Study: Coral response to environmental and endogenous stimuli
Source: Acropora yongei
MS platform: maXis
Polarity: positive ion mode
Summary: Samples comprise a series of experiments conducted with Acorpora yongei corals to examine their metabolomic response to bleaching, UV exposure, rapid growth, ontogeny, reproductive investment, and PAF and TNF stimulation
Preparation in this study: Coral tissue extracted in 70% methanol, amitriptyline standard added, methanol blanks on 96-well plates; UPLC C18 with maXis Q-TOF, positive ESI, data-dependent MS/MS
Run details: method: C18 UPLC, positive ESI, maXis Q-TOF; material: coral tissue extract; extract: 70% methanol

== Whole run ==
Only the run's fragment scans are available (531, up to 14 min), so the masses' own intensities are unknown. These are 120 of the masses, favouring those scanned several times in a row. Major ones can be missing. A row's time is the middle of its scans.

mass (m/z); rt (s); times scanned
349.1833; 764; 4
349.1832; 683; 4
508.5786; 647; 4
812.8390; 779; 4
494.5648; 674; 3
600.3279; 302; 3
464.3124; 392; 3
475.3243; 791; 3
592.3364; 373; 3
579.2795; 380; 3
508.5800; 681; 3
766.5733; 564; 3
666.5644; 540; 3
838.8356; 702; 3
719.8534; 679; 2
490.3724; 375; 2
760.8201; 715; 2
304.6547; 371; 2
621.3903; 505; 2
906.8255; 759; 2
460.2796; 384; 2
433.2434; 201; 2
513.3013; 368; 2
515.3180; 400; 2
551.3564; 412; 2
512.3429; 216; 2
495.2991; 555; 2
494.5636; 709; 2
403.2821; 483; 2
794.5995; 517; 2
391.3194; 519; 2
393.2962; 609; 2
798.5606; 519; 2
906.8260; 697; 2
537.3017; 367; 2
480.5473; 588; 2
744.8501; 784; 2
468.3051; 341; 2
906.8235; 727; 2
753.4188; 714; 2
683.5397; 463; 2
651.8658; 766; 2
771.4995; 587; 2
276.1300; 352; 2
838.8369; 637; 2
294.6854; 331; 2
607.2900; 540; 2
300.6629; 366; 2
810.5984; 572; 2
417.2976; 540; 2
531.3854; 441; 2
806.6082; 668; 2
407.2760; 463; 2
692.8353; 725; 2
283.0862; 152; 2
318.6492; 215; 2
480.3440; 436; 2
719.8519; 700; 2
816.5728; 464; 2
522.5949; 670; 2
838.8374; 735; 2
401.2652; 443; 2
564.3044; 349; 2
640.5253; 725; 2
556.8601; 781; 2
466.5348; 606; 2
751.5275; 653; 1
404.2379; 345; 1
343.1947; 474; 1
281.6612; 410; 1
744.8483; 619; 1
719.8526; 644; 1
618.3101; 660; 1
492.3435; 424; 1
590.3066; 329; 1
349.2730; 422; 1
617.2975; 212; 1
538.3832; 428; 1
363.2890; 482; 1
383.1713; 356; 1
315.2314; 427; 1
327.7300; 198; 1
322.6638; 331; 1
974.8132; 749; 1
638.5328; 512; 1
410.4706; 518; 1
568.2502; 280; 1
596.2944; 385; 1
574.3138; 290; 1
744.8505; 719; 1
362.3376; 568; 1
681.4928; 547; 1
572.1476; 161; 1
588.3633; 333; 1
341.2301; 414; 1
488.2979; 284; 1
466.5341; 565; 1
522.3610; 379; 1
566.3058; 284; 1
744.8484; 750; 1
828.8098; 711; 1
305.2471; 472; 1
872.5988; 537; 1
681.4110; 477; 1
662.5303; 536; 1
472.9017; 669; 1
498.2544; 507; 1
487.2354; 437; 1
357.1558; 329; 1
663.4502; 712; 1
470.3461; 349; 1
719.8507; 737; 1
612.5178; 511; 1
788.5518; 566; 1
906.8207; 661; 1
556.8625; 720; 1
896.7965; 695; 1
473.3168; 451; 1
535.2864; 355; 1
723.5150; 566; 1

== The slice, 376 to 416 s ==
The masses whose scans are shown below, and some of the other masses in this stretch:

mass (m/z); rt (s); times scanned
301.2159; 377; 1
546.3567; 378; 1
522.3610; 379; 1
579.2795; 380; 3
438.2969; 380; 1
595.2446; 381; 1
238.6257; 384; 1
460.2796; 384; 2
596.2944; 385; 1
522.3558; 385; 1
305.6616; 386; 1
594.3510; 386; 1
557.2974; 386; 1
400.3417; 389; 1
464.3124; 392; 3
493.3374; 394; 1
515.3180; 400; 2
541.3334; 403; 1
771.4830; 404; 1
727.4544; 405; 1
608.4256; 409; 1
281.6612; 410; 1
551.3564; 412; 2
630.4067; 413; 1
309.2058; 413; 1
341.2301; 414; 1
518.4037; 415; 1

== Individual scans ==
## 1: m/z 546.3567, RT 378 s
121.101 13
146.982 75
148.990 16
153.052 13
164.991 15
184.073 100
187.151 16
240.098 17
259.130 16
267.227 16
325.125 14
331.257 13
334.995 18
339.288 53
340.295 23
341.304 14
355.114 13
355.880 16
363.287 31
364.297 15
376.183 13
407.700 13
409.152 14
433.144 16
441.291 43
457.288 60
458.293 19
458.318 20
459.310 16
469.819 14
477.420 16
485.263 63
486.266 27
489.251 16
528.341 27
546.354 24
Ion formula probably C28H53NO7P+.

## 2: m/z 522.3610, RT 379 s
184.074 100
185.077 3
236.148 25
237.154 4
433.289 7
Ion formula probably C26H53NO7P+. A better scan would help confirm this. Estimated probability 0.76.
Peak formulas, by exact mass: 433.289: C26H42O3P+

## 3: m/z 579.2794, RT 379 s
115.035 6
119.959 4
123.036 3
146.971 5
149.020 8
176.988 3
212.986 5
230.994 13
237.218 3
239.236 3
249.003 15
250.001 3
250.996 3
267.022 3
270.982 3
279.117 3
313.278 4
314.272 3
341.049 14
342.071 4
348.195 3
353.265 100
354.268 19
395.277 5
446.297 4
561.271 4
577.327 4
Probably SQMG 16:0, C25H48O11S, as [M+Na]+. Estimated probability 0.70.
Peak formulas, by exact mass: 115.035: C3H8NaO3+; 146.971: C2H4NaO4S+; 341.049: C9H18NaO10S+

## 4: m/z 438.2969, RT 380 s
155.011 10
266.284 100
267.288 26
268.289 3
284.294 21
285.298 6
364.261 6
Probably LPE O-16:1, C21H44NO6P, as [M+H]+. A better scan would help confirm this. Estimated probability 0.87.
Peak formulas, by exact mass: 266.284: C18H36N+ (C3H9O6P lost); 284.294: C18H38NO+ (C3H7O5P lost); 364.261: C18H39NO4P+ (C3H6O2 lost)

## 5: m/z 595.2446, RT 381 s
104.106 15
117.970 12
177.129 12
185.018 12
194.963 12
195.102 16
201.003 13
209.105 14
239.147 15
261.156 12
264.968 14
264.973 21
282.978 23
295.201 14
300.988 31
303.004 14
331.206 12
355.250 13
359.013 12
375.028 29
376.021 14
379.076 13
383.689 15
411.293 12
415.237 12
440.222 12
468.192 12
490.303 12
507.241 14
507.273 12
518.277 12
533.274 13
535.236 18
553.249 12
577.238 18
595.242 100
Ion formula probably C28H45KO9P+. Another ion of the same compound would help confirm this.

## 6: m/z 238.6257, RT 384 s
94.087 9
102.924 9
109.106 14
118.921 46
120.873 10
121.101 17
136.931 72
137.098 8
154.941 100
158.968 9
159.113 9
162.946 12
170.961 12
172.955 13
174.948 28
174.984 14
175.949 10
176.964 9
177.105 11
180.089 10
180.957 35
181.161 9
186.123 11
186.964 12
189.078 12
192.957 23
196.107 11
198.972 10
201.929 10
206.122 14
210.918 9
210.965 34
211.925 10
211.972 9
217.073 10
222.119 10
Reads as inorganic or metal-containing ion. A better scan would help confirm this. Estimated probability 0.78.

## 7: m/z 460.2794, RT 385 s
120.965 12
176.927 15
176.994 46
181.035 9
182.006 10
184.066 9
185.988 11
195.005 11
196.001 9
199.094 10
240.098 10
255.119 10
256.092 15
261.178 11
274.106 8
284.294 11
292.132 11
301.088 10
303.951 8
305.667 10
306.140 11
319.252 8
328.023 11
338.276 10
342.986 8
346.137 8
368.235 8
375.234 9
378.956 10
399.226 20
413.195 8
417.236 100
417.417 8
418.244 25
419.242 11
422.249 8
Comes out with scan 4, and together they fit one molecule, C21H44NO6P, as [M+H]+ there and [M+Na]+ here. Probably LPE O-16:1, C21H44NO6P, as [M+Na]+. Estimated probability 0.73.
Peak formulas, by exact mass: 256.092: C8H19NO6P+; 284.294: C18H38NO+ (C3H6NaO5P lost); 292.132: C12H23NO5P+; 306.140: C11H26NNaO5P+ (C10H18O lost); 346.137: C13H26NNaO6P+ (C8H18 lost); 399.226: C19H37NaO5P+ (C2H7NO lost); 417.236: C19H39NaO6P+ (C2H5N lost)

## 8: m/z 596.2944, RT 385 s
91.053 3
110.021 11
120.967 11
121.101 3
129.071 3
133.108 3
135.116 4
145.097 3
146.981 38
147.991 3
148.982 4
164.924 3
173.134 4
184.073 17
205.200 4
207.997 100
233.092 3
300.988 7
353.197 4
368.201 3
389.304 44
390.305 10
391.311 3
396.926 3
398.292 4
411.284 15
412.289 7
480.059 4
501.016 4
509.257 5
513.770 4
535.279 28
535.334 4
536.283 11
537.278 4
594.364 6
Ion formula probably C28H48NNaO9P+. Another ion of the same compound would help confirm this. Estimated probability 0.62.
Peak formulas, by exact mass: 110.021: C3H5NNaO2+; 146.981: C2H5NaO4P+; 207.997: C3H8NNaO6P+; 535.279: C27H45NaO7P+ (CH3NO2 lost)

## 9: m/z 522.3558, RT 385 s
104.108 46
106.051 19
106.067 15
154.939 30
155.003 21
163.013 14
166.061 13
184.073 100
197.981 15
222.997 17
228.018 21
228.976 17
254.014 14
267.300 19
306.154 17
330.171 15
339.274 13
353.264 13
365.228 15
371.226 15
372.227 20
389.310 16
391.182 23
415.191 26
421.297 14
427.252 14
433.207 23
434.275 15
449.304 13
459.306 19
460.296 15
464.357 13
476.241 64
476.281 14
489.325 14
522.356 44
Ion formula probably C26H53NO7P+.

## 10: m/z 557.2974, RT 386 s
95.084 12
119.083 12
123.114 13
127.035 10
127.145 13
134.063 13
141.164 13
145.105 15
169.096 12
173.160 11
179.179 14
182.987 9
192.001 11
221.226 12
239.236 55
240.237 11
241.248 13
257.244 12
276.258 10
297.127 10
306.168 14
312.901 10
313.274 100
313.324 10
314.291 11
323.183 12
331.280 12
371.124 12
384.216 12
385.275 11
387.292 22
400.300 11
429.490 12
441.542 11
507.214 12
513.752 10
Tentatively the lipid SQMG 16:0 (C25H48O11S, [M+H]+). Estimated probability 0.57.
Peak formulas, by exact mass: 95.084: C7H11+; 141.164: C10H21+; 145.105: C8H17S+; 179.179: C13H23+; 221.226: C16H29+; 239.236: C16H31O+; 313.274: C19H37O3+; 385.275: C22H41O3S+ (C3H8O8 lost); 387.292: C22H43O3S+ (C3H6O8 lost)

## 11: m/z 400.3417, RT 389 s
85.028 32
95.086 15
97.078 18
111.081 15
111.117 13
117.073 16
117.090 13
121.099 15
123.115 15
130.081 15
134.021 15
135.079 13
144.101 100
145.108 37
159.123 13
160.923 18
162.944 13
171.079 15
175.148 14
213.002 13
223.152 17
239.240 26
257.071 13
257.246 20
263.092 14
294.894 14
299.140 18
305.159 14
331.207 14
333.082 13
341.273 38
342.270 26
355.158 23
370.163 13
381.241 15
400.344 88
Ion formula probably C23H46NO4+. Much of the strong signal is not assigned to this ion.

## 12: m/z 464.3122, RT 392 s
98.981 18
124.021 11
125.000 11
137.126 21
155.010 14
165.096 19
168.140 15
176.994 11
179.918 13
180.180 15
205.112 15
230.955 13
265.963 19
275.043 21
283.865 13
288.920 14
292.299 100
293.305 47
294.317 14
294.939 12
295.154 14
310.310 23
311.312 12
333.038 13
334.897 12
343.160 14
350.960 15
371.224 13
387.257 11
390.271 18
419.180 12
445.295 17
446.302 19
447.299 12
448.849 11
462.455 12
The ion is C23H47NO6P+. A better scan would help confirm this.

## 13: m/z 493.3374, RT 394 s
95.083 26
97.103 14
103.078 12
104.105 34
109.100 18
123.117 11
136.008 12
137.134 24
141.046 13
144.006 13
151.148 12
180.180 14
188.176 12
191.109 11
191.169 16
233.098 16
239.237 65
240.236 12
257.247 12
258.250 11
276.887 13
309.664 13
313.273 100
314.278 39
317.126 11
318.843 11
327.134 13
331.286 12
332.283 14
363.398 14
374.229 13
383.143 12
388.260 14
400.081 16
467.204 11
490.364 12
Probably MGMG 16:0, C25H48O9, as [M+H]+. Estimated probability 0.73.
Peak formulas, by exact mass: 109.100: C8H13+; 123.117: C9H15+; 137.134: C10H17+; 151.148: C11H19+; 191.109: C12H15O2+; 239.237: C16H31O+; 257.247: C16H33O2+; 313.273: C19H37O3+ (C6H12O6 lost); 331.286: C19H39O4+ (C6H10O5 lost)

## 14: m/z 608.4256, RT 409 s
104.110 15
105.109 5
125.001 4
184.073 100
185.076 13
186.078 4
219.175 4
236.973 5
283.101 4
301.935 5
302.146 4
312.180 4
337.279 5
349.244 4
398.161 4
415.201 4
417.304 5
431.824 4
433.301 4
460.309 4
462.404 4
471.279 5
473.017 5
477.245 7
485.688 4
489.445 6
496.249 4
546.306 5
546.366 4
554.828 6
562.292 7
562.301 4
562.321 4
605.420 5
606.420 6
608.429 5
Probably PC 23:0, C31H62NO8P, as [M+H]+. Estimated probability 0.74.
Peak formulas, by exact mass: 125.001: C2H6O4P+; 184.073: C5H15NO4P+; 219.175: C15H23O+; 489.445: C29H62O3P+ (C2HNO5 lost); 608.429: C31H63NO8P+ (precursor)

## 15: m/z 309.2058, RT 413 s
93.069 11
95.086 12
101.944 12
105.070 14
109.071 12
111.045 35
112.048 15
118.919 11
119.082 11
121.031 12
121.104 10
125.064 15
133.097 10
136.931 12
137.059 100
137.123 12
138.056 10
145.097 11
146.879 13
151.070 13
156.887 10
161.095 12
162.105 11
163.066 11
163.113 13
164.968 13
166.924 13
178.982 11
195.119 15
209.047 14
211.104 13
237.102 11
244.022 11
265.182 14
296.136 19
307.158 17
Ion formula probably C18H29O4+. Much of the strong signal is not assigned to this ion.

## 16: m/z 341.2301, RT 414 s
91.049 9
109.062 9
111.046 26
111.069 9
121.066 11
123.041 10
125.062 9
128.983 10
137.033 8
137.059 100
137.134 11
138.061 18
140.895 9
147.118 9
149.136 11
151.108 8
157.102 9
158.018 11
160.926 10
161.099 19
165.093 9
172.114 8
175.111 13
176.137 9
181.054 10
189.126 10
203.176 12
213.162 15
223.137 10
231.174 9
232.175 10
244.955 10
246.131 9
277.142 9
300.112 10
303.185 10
Ion formula probably C19H33O5+. A better scan would help confirm this. Estimated probability 0.67.
Peak formulas, by exact mass: 121.066: C8H9O+; 128.983: C4HO5+; 137.059: C8H9O2+; 137.134: C10H17+; 147.118: C11H15+ (C8H18O5 lost); 157.102: C12H13+; 165.093: C10H13O2+ (C9H20O3 lost); 175.111: C12H15O+; 213.162: C16H21+; 231.174: C16H23O+
Ranked candidates for C19H32O5 [M+H]+: 1-(2-hydroxy-5-oxo-2H-furan-3-yl)tridecyl acetate, CCCCCCCCCCCCC(OC(C)=O)C1=CC(=O)OC1O (0.06); 11-(4-hydroxy-3-methoxyphenyl)-7-methoxyundecane-1,9-diol, COc1cc(CCC(O)CC(CCCCCCO)OC)ccc1O (0.04); something else (0.90)

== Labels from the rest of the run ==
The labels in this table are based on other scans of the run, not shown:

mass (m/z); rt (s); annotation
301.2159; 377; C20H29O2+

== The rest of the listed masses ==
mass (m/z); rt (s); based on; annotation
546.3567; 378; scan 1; tentatively C28H53NO7P+
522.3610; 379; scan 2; tentatively C26H53NO7P+
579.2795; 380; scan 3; likely SQMG 16:0, C25H48O11S [M+Na]+
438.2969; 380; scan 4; likely LPE O-16:1, C21H44NO6P [M+H]+
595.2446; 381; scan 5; tentatively C28H45KO9P+
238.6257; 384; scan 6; probably an inorganic or metal-containing ion
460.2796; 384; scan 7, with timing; probably [M+Na]+ of the molecule that gives 438.2969 (likely LPE O-16:1)
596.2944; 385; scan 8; tentatively C28H48NNaO9P+
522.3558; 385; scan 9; tentatively C26H53NO7P+
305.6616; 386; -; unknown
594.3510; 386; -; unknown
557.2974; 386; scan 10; tentatively SQMG 16:0, C25H48O11S [M+H]+
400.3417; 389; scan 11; tentatively C23H46NO4+ (the spectrum may be mixed)
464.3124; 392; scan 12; probably C23H47NO6P+
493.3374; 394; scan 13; likely MGMG 16:0, C25H48O9 [M+H]+
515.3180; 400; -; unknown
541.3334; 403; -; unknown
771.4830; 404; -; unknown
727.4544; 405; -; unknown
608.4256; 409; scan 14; likely PC 23:0, C31H62NO8P [M+H]+
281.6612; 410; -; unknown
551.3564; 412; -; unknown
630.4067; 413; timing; probably [M+Na]+ of the molecule that gives 608.4256 (likely PC 23:0)
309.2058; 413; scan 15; tentatively C18H29O4+ (the spectrum may be mixed)
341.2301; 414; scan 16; tentatively C19H33O5+
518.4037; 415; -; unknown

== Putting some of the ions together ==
- At 380 s, 2 masses probably come from one molecule, likely LPE O-16:1 (C21H44NO6P): 438.2969 [M+H]+ and 460.2796 [M+Na]+.
- At 409 s, 2 masses probably come from one molecule, likely PC 23:0 (C31H62NO8P): 608.4256 [M+H]+ and 630.4067 [M+Na]+.